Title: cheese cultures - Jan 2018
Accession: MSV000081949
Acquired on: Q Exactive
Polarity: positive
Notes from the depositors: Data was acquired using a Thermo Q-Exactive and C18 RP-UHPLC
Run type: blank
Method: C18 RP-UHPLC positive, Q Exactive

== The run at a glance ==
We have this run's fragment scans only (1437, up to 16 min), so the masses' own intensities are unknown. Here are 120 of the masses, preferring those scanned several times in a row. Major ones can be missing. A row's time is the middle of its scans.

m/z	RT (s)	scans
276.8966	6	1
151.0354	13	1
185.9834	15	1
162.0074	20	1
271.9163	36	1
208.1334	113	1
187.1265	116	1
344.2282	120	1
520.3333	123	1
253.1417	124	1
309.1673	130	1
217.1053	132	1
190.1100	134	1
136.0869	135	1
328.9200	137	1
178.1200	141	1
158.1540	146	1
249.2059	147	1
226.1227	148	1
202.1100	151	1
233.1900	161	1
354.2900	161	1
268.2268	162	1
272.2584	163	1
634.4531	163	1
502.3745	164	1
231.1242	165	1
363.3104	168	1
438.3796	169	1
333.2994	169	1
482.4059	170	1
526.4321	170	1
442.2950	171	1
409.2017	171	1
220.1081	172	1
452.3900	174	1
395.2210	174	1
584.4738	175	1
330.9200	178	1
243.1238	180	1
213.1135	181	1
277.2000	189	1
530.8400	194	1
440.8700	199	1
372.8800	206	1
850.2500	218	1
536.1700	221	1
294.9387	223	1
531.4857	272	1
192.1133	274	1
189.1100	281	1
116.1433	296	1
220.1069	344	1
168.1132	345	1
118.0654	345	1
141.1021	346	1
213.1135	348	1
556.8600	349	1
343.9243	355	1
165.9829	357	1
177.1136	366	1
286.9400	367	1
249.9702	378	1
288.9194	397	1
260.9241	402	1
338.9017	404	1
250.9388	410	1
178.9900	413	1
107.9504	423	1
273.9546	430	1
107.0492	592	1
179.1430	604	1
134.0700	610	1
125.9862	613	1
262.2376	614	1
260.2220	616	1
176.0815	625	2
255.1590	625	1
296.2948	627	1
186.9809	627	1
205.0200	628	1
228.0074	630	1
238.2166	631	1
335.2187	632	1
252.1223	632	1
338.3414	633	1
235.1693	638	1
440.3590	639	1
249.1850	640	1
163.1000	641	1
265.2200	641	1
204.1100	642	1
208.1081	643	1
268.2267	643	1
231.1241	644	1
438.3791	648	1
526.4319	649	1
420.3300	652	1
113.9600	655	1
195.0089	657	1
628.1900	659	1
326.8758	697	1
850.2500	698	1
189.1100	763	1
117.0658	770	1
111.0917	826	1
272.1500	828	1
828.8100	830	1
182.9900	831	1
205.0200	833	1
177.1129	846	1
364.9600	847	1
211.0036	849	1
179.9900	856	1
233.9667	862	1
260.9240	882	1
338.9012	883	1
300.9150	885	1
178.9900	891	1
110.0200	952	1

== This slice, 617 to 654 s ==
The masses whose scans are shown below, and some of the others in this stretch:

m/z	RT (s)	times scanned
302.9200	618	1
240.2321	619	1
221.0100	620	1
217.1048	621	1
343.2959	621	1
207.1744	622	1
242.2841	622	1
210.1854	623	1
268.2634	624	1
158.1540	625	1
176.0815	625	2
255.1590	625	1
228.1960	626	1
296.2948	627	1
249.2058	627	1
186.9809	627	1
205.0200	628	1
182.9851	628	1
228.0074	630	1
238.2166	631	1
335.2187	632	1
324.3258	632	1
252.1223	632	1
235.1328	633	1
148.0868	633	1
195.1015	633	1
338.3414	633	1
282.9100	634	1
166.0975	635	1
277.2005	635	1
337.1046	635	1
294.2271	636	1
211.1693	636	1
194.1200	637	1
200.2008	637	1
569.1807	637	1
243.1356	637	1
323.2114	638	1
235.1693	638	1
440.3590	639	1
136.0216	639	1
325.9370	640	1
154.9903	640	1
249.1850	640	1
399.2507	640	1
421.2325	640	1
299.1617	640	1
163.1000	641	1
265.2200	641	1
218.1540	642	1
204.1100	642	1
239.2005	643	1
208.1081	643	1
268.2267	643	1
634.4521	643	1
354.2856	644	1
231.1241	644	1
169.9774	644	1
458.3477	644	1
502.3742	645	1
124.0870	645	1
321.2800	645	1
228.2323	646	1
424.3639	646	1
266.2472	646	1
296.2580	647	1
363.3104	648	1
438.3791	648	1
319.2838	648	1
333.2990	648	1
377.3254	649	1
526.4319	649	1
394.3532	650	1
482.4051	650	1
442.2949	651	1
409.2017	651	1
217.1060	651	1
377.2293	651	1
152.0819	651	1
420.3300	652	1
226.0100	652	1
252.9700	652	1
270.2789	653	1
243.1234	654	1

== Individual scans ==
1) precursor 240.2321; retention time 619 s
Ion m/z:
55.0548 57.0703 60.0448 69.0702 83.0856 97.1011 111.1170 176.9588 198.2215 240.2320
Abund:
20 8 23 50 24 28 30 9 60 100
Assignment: Ion formula C15H30NO+; adduct and structure open. Estimated probability 1.00.
Fragment ions:
  240.2320 C15H30NO+ precursor
  198.2215 C13H28N+
  111.1170 C8H15+
  97.1011 C7H13+
  83.0856 C6H11+
  69.0702 C5H9+
  60.0448 C2H6NO+
  57.0703 C4H9+
  55.0548 C4H7+

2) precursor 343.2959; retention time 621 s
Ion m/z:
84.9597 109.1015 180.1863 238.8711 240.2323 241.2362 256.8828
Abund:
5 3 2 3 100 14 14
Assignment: Ion formula C19H39N2O3+; adduct and structure open. Estimated probability 1.00.
Fragment ions:
  240.2323 C15H30NO+

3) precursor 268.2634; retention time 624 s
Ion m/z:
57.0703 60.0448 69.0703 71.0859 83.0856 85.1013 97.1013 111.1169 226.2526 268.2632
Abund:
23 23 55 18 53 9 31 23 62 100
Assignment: Ion formula C17H34NO+; adduct and structure open. Estimated probability 1.00.
Fragment ions:
  268.2632 C17H34NO+ precursor
  226.2526 C15H32N+
  111.1169 C8H15+
  97.1013 C7H13+
  85.1013 C6H13+
  83.0856 C6H11+
  71.0859 C5H11+
  69.0703 C5H9+
  60.0448 C2H6NO+
  57.0703 C4H9+

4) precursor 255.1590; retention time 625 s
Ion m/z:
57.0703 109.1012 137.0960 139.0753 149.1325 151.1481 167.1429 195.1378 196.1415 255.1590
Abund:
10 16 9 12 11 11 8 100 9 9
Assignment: Ion formula C14H23O4+; adduct and structure open. Estimated probability 0.99.
Fragment ions:
  255.1590 C14H23O4+ precursor
  195.1378 C12H19O2+
  167.1429 C11H19O+
  151.1481 C11H19+
  149.1325 C11H17+
  139.0753 C8H11O2+
  137.0960 C9H13O+
  109.1012 C8H13+
  57.0703 C4H9+

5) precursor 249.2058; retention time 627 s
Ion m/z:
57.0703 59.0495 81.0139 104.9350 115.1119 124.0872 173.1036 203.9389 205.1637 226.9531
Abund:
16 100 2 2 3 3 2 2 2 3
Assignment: Ion C13H29O4+, likely [M+H]+ of C13H28O4; structure open. Estimated probability 0.98.
Fragment ions:
  59.0495 C3H7O+
  57.0703 C4H9+
Ranked candidates for C13H28O4 [M+H]+:
  Tri(propylene glycol) butyl ether, CCCCOCC(C)OCC(C)OCC(C)O 11%
  2-[2-(2-butoxypropoxy)propoxy]propan-1-ol, CCCCOC(C)COC(C)COC(C)CO 4%
  3-[3-(3-butoxypropoxy)propoxy]propan-1-ol, CCCCOCCCOCCCOCCCO 3%
  not listed 82%

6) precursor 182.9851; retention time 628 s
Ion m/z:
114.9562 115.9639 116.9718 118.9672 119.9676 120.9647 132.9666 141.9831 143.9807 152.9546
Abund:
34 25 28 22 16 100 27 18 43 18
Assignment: Likely inorganic or metal-containing ion. Estimated probability 0.80.

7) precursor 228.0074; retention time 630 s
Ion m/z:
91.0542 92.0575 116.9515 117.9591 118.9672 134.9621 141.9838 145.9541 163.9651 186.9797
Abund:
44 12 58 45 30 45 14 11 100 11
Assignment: Likely inorganic or metal-containing ion. Estimated probability 0.80.

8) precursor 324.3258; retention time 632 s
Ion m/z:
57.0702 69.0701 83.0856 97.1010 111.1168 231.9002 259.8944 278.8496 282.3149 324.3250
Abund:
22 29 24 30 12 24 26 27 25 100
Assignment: Ion formula C21H42NO+; adduct and structure open. Estimated probability 1.00.
Fragment ions:
  324.3250 C21H42NO+ precursor
  282.3149 C19H40N+
  111.1168 C8H15+
  97.1010 C7H13+
  83.0856 C6H11+
  69.0701 C5H9+
  57.0702 C4H9+

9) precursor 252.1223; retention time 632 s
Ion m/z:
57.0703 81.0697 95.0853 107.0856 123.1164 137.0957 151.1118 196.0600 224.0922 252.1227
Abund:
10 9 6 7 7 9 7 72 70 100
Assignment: [M+H]+ of C13H17NO4; a weak lead is CCOC(=O)c1cc(C(=O)OCC)c(C)nc1C or something close to it. Estimated probability 0.52.
Fragment ions:
  252.1227 C13H18NO4+ precursor
  224.0922 C11H14NO4+
  196.0600 C9H10NO4+
  151.1118 C10H15O+
  137.0957 C9H13O+
  123.1164 C9H15+
  107.0856 C8H11+
  95.0853 C7H11+
  81.0697 C6H9+
  57.0703 C4H9+
Ranked candidates for C13H17NO4 [M+H]+:
  CCOC(=O)c1cc(C(=O)OCC)c(C)nc1C 40%
  diethyl 2-ethylpyridine-3,5-dicarboxylate, CCOC(=O)c1cnc(CC)c(C(=O)OCC)c1 8%
  not listed 52%

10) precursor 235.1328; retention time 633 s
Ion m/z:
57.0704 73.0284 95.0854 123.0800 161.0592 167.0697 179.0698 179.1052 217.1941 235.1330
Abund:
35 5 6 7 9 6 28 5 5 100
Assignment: Ion formula C14H19O3+; adduct and structure open. Estimated probability 1.00.
Fragment ions:
  235.1330 C14H19O3+ precursor
  179.0698 C10H11O3+
  167.0697 C9H11O3+
  161.0592 C10H9O2+
  123.0800 C8H11O+
  95.0854 C7H11+
  73.0284 C3H5O2+
  57.0704 C4H9+

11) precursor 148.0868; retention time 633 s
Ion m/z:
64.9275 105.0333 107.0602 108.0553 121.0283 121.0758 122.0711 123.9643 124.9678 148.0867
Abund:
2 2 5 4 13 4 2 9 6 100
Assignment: Ion formula C8H10N3+; adduct and structure open.

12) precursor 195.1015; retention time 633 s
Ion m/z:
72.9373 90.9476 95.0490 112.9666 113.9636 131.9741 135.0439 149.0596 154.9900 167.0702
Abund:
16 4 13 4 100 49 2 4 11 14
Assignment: Tentative composition C11H15O3+. Much of the strong signal is not assigned to this ion.

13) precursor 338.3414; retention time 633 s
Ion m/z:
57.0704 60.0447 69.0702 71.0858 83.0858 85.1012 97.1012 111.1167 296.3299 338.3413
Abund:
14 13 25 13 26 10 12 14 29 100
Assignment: Ion formula C22H44NO+; adduct and structure open. Estimated probability 1.00.
Fragment ions:
  338.3413 C22H44NO+ precursor
  296.3299 C20H42N+
  111.1167 C8H15+
  97.1012 C7H13+
  85.1012 C6H13+
  83.0858 C6H11+
  71.0858 C5H11+
  69.0702 C5H9+
  60.0447 C2H6NO+
  57.0704 C4H9+

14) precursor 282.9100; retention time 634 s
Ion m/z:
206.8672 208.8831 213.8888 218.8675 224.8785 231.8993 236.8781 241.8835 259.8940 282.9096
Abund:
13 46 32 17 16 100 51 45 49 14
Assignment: Likely inorganic or metal-containing ion. Estimated probability 0.80.

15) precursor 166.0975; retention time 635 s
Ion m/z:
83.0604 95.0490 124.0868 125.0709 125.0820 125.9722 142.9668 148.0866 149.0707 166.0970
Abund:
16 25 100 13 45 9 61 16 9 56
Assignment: Ion C8H12N3O+, likely [M+H]+ of C8H11N3O; structure open. Estimated probability 0.79.
Fragment ions:
  166.0970 C8H12N3O+ precursor
  149.0707 C8H9N2O+
  148.0866 C8H10N3+
  125.0709 C6H9N2O+
  124.0868 C6H10N3+
  95.0490 C6H7O+
  83.0604 C4H7N2+

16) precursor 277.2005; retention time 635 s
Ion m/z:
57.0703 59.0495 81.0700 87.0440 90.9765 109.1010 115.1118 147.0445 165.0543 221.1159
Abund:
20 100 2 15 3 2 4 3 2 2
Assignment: Ion C14H29O5+, likely [M+H]+ of C14H28O5; structure open. Estimated probability 0.98.
Fragment ions:
  87.0440 C4H7O2+
  59.0495 C3H7O+
  57.0703 C4H9+

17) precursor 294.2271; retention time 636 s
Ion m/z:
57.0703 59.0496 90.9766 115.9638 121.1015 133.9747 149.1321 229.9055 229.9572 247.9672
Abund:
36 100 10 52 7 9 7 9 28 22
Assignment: Elutes with scan 16, and the two masses fit one molecule, C14H28O5, as [M+H]+ there and [M+NH4]+ here. The ion is then C14H32NO5+.
Fragment ions:
  149.1321 C11H17+
  121.1015 C9H13+
  59.0496 C3H7O+
  57.0703 C4H9+

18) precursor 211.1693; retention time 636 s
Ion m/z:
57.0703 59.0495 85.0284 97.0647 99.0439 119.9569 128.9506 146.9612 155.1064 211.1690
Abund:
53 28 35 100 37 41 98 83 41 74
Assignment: Ion C13H23O2+, likely [M+H]+ of C13H22O2; structure open. Estimated probability 0.94.
Fragment ions:
  211.1690 C13H23O2+ precursor
  155.1064 C9H15O2+
  99.0439 C5H7O2+
  97.0647 C6H9O+
  85.0284 C4H5O2+
  59.0495 C3H7O+
  57.0703 C4H9+

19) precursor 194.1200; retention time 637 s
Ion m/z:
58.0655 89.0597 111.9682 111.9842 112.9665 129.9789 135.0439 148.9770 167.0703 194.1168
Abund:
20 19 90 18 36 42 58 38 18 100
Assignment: Unassigned.

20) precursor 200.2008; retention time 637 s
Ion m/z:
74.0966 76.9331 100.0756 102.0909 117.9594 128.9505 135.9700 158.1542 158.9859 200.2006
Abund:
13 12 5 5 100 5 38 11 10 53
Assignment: Ion C12H26NO+, likely [M+H]+ of C12H25NO; structure open. Much of the strong signal is not assigned to this ion.

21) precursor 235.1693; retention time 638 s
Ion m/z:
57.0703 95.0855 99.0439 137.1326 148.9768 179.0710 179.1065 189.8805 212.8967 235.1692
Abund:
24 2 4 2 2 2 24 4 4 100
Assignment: [M+H]+ of C15H22O2; a weak lead is 3,5-Ditert-butyl-4-hydroxybenzaldehyde, CC(C)(C)c1cc(C=O)cc(C(C)(C)C)c1O or something close to it. Estimated probability 0.55.
Fragment ions:
  235.1692 C15H23O2+ precursor
  179.1065 C11H15O2+
  137.1326 C10H17+
  99.0439 C5H7O2+
  95.0855 C7H11+
  57.0703 C4H9+
Ranked candidates for C15H22O2 [M+H]+:
  3,5-Ditert-butyl-4-hydroxybenzaldehyde, CC(C)(C)c1cc(C=O)cc(C(C)(C)C)c1O 43%
  3,5-Di-tert-butylsalicylaldehyde, CC(C)(C)c1cc(C=O)c(O)c(C(C)(C)C)c1 6%
  not listed 51%

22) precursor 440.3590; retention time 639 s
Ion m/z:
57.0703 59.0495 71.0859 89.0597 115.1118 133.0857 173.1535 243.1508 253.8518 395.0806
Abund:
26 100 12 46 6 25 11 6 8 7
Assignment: Ion C22H50NO7+, likely [M+NH4]+ of C22H46O7; structure open. Estimated probability 0.94.
Fragment ions:
  173.1535 C10H21O2+
  133.0857 C6H13O3+
  115.1118 C7H15O+
  89.0597 C4H9O2+
  71.0859 C5H11+
  59.0495 C3H7O+
  57.0703 C4H9+
Ranked candidates for C22H46O7 [M+NH4]+:
  CCCCOCC(C)OCC(C)OCC(C)OCC(C)OCC(C)OCC(C)O 34%
  CCCCOC(C)COC(C)COC(C)COC(C)COC(C)COC(C)CO 7%
  CCCCOCCCOCCCOCCCOCCCOCCCOCCCO (in silico) 3%
  not listed 56%

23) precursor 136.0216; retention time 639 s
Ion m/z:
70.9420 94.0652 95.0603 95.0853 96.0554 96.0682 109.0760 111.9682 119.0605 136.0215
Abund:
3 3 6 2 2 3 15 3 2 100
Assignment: Tentative composition C7H6NS+. This spectrum alone may not be enough to confirm it.

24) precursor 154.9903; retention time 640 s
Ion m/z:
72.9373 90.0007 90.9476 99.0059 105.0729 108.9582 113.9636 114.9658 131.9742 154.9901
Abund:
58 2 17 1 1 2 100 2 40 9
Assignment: Likely inorganic or metal-containing ion. Estimated probability 0.80.

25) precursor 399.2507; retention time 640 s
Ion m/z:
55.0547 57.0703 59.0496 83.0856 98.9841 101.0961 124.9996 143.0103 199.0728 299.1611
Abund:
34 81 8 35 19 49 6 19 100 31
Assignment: Tri(butoxyethyl)phosphate, CCCCOCCOP(=O)(OCCOCCCC)OCCOCCCC or a close isomer (C18H39O7P, [M+H]+). Estimated probability 0.96.
Fragment ions:
  299.1611 C12H28O6P+
  199.0728 C6H16O5P+
  143.0103 C2H8O5P+
  124.9996 C2H6O4P+
  101.0961 C6H13O+
  98.9841 H4O4P+
  83.0856 C6H11+
  59.0496 C3H7O+
  57.0703 C4H9+
  55.0547 C4H7+
Ranked candidates for C18H39O7P [M+H]+:
  Tri(butoxyethyl)phosphate, CCCCOCCOP(=O)(OCCOCCCC)OCCOCCCC 48%
  not listed 52%

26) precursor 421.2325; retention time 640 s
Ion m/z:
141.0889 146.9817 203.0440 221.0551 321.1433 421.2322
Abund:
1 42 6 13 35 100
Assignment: Appears at about the same time as scan 25, and together they fit one molecule, C18H39O7P, as [M+H]+ there and [M+Na]+ here. The ion is then C18H39NaO7P+.
Fragment ions:
  421.2322 C18H39NaO7P+ precursor
  321.1433 C12H27NaO6P+
  221.0551 C6H15NaO5P+
  203.0440 C6H13NaO4P+
  146.9817 C2H5NaO4P+

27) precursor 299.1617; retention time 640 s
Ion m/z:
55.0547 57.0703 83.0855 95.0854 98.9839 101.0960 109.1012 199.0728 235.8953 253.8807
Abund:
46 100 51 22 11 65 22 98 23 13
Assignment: C12H27O6P, [M+H]+: Bis(2-butoxyethyl) hydrogen phosphate or an isomer (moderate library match). CCCCOCCOP(=O)(O)OCCOCCCC.
Fragment ions:
  199.0728 C6H16O5P+
  101.0960 C6H13O+
  98.9839 H4O4P+
  83.0855 C6H11+
  57.0703 C4H9+
  55.0547 C4H7+

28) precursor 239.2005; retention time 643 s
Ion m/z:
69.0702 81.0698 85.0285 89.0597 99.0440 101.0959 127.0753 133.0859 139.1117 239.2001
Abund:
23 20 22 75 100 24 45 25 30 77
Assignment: Ion formula C15H27O2+; adduct and structure open. Estimated probability 1.00.
Fragment ions:
  239.2001 C15H27O2+ precursor
  139.1117 C9H15O+
  127.0753 C7H11O2+
  101.0959 C6H13O+
  99.0440 C5H7O2+
  85.0285 C4H5O2+
  81.0698 C6H9+
  69.0702 C5H9+

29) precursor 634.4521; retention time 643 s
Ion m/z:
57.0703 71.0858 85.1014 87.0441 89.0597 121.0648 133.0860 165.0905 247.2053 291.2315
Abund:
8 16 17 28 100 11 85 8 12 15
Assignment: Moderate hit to Nonoxynol-9, CCCCCCCCCc1ccc(OCCOCCOCCOCCOCCOCCOCCOCCOCCO)cc1; C33H60O10 as [M+NH4]+. The formula is firmer than the structure.
Fragment ions:
  291.2315 C19H31O2+
  247.2053 C17H27O+
  165.0905 C10H13O2+
  133.0860 C6H13O3+
  121.0648 C8H9O+
  89.0597 C4H9O2+
  87.0441 C4H7O2+
  85.1014 C6H13+
  71.0858 C5H11+
  57.0703 C4H9+

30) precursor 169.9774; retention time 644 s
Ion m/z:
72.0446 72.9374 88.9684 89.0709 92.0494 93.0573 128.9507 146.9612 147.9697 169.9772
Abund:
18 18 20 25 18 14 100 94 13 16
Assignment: Likely inorganic or metal-containing ion. Estimated probability 0.80.

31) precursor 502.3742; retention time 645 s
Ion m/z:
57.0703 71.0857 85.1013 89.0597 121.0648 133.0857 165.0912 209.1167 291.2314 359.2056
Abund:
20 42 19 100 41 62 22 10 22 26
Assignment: Ion C27H52NO7+, likely [M+NH4]+ of C27H48O7; structure open. Estimated probability 0.96. Class: Benzene and substituted derivatives.
Fragment ions:
  359.2056 C18H31O7+
  209.1167 C12H17O3+
  165.0912 C10H13O2+
  121.0648 C8H9O+
  85.1013 C6H13+
  71.0857 C5H11+
  57.0703 C4H9+
Ranked candidates for C27H48O7 [M+NH4]+:
  CCCCCCC(C)(C)c1ccc(OCCOCCOCCOCCOCCOCCO)cc1 21%
  CCCCCCCCCc1ccc(OCCOCCOCCOCCOCCOCCO)cc1 14%
  not listed 65%

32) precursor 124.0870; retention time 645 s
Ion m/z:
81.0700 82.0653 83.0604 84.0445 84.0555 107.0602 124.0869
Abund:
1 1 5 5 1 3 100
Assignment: Ion formula C6H10N3+; adduct and structure open. Estimated probability 1.00.
Fragment ions:
  124.0869 C6H10N3+ precursor
  107.0602 C6H7N2+
  84.0555 C3H6N3+
  83.0604 C4H7N2+
  82.0653 C5H8N+

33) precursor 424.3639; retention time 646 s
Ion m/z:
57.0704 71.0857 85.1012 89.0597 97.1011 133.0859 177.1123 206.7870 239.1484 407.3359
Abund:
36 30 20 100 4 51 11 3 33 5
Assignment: Laureth-5, CCCCCCCCCCCCOCCOCCOCCOCCOCCO or a close isomer (C22H46O6, [M+NH4]+). Estimated probability 0.93. Class: Organooxygen compounds.
Fragment ions:
  407.3359 C22H47O6+
  239.1484 C10H23O6+
  85.1012 C6H13+
  71.0857 C5H11+
  57.0704 C4H9+
Ranked candidates for C22H46O6 [M+NH4]+:
  Laureth-5, CCCCCCCCCCCCOCCOCCOCCOCCOCCO 38%
  CCCCCC(C)CCCCCOCCOCCOCCOCCOCCO 7%
  CCCCCCCCC(C)CCOCCOCCOCCOCCOCCO 6%
  CCCCCCC(C)CCCCOCCOCCOCCOCCOCCO 3%
  not listed 46%

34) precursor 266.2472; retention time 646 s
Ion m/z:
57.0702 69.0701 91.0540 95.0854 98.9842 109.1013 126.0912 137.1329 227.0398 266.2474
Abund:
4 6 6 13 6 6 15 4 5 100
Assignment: Ion formula C17H32NO+; adduct and structure open. Estimated probability 0.95.
Fragment ions:
  266.2474 C17H32NO+ precursor
  137.1329 C10H17+
  126.0912 C7H12NO+
  109.1013 C8H13+
  95.0854 C7H11+
  91.0540 C7H7+
  69.0701 C5H9+
  57.0702 C4H9+

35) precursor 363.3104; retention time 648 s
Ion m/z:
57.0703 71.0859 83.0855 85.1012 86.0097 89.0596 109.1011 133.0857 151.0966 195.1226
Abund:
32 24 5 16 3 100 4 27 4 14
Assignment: Formula C20H42O5, ion [M+H]+. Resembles 3,6,9,12-Tetraoxatetracosan-1-ol (CCCCCCCCCCCCOCCOCCOCCOCCO) but not peak for peak; possibly an isomer. Branching and double-bond position are not determined by this spectrum.
Fragment ions:
  195.1226 C8H19O5+
  151.0966 C6H15O4+
  85.1012 C6H13+
  83.0855 C6H11+
  71.0859 C5H11+
  57.0703 C4H9+

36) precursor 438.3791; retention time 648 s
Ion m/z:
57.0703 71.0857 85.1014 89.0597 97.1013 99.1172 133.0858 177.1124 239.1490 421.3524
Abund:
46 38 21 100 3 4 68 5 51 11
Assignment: Ion C23H52NO6+, likely [M+NH4]+ of C23H48O6; structure open. Estimated probability 0.98.
Fragment ions:
  421.3524 C23H49O6+
  239.1490 C10H23O6+
  99.1172 C7H15+
  85.1014 C6H13+
  71.0857 C5H11+
  57.0703 C4H9+

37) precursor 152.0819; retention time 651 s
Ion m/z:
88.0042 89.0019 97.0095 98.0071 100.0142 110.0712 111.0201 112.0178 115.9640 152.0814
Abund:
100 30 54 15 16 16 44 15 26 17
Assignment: Tentative composition C7H10N3O+. This spectrum alone may not be enough to confirm it. Much of the strong signal is not assigned to this ion.

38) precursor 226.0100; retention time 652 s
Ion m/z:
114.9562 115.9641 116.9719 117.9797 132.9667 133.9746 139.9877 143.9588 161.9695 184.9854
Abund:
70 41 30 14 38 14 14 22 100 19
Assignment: Likely inorganic or metal-containing ion. Estimated probability 0.80.

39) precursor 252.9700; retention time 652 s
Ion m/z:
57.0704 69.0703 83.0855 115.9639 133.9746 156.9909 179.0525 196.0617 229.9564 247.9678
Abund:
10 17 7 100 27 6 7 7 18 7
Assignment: Not annotated.

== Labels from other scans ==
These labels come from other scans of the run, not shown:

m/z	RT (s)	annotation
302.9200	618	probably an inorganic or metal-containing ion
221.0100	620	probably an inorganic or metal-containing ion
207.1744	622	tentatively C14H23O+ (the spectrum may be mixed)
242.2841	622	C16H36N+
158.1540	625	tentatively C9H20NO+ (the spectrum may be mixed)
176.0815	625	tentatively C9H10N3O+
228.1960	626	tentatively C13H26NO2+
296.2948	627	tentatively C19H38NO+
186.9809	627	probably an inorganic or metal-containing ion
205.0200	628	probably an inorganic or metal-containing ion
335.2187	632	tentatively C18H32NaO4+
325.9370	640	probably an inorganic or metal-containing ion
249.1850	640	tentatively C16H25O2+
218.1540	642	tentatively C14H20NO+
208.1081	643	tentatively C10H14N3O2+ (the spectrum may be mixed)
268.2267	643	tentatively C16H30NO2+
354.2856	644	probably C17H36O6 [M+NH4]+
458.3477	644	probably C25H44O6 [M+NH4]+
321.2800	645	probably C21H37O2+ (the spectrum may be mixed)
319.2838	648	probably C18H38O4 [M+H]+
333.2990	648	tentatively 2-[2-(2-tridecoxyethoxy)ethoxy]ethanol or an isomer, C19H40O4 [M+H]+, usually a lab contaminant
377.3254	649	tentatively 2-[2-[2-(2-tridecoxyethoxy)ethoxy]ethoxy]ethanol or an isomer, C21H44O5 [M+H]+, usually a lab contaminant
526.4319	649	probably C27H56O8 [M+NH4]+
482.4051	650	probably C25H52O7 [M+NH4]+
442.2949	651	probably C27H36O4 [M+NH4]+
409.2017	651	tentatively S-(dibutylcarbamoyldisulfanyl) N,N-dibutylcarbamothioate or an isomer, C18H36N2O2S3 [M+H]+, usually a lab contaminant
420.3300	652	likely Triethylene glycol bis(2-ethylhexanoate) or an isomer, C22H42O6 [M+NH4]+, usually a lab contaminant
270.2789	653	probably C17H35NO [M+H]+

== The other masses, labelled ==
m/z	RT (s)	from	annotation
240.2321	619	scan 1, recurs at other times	C15H30NO+ (perhaps background, or a peak's tail)
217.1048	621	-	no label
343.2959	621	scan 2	C19H39N2O3+
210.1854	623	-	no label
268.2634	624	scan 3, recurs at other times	C17H34NO+ (perhaps background, or a peak's tail)
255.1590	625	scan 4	C14H23O4+
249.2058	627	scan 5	probably C13H28O4 [M+H]+
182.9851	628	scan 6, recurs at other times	probably an inorganic or metal-containing ion (perhaps background, or a peak's tail)
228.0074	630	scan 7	probably an inorganic or metal-containing ion
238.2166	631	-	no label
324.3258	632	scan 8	C21H42NO+
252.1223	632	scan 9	tentatively CCOC(=O)c1cc(C(=O)OCC)c(C)nc1C or an isomer, C13H17NO4 [M+H]+
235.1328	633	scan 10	C14H19O3+
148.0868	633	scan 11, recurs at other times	probably C8H10N3+ (perhaps background, or a peak's tail)
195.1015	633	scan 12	tentatively C11H15O3+ (the spectrum may be mixed)
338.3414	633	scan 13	C22H44NO+
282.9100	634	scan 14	probably an inorganic or metal-containing ion
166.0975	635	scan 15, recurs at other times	probably C8H11N3O [M+H]+ (perhaps background, or a peak's tail)
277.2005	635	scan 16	probably C14H28O5 [M+H]+
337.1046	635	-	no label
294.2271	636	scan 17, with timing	probably [M+NH4]+ of the molecule that gives 277.2005 (C14H28O5)
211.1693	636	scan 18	probably C13H22O2 [M+H]+
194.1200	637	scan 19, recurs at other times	no label (perhaps background, or a peak's tail)
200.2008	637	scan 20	probably C12H25NO [M+H]+ (the spectrum may be mixed)
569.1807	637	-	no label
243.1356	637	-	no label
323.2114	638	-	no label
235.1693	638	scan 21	tentatively 3,5-Ditert-butyl-4-hydroxybenzaldehyde or an isomer, C15H22O2 [M+H]+, usually a lab contaminant
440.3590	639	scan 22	probably C22H46O7 [M+NH4]+
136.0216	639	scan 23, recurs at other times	tentatively C7H6NS+ (perhaps background, or a peak's tail)
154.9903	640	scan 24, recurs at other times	probably an inorganic or metal-containing ion (perhaps background, or a peak's tail)
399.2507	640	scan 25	Tri(butoxyethyl)phosphate or an isomer, C18H39O7P [M+H]+, usually a lab contaminant
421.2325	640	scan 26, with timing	probably [M+Na]+ of the molecule that gives 399.2507 (Tri(butoxyethyl)phosphate or an isomer), usually a lab contaminant
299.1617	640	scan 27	tentatively Bis(2-butoxyethyl) hydrogen phosphate or an isomer, C12H27O6P [M+H]+, usually a lab contaminant
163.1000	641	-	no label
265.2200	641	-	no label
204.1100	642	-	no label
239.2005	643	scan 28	C15H27O2+
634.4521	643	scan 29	tentatively Nonoxynol-9 or an isomer, C33H60O10 [M+NH4]+, usually a lab contaminant
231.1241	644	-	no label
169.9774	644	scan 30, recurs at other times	probably an inorganic or metal-containing ion (perhaps background, or a peak's tail)
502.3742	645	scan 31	probably C27H48O7 [M+NH4]+
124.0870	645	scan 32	C6H10N3+
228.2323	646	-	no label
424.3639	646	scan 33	Laureth-5 or an isomer, C22H46O6 [M+NH4]+, usually a lab contaminant
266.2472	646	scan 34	C17H32NO+
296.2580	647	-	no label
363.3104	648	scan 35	tentatively 3,6,9,12-Tetraoxatetracosan-1-ol or an isomer, C20H42O5 [M+H]+, usually a lab contaminant
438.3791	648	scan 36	probably C23H48O6 [M+NH4]+
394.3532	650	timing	probably [M+NH4]+ of the molecule that gives 377.3254 (C21H44O5), usually a lab contaminant
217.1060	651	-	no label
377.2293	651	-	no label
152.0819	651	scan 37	tentatively C7H10N3O+ (the spectrum may be mixed)
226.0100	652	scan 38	probably an inorganic or metal-containing ion
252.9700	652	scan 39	no label
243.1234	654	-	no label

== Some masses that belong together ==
- At 635 s, 2 masses probably come from one molecule, C14H28O5: 277.2005 [M+H]+ and 294.2271 [M+NH4]+.
- At 640 s, 2 masses probably come from one molecule, Tri(butoxyethyl)phosphate or an isomer (C18H39O7P), usually a lab contaminant: 399.2507 [M+H]+ and 421.2325 [M+Na]+.
- At 649 s, 2 masses probably come from one molecule, tentatively 2-[2-[2-(2-tridecoxyethoxy)ethoxy]ethoxy]ethanol or an isomer (C21H44O5), usually a lab contaminant: 377.3254 [M+H]+ and 394.3532 [M+NH4]+.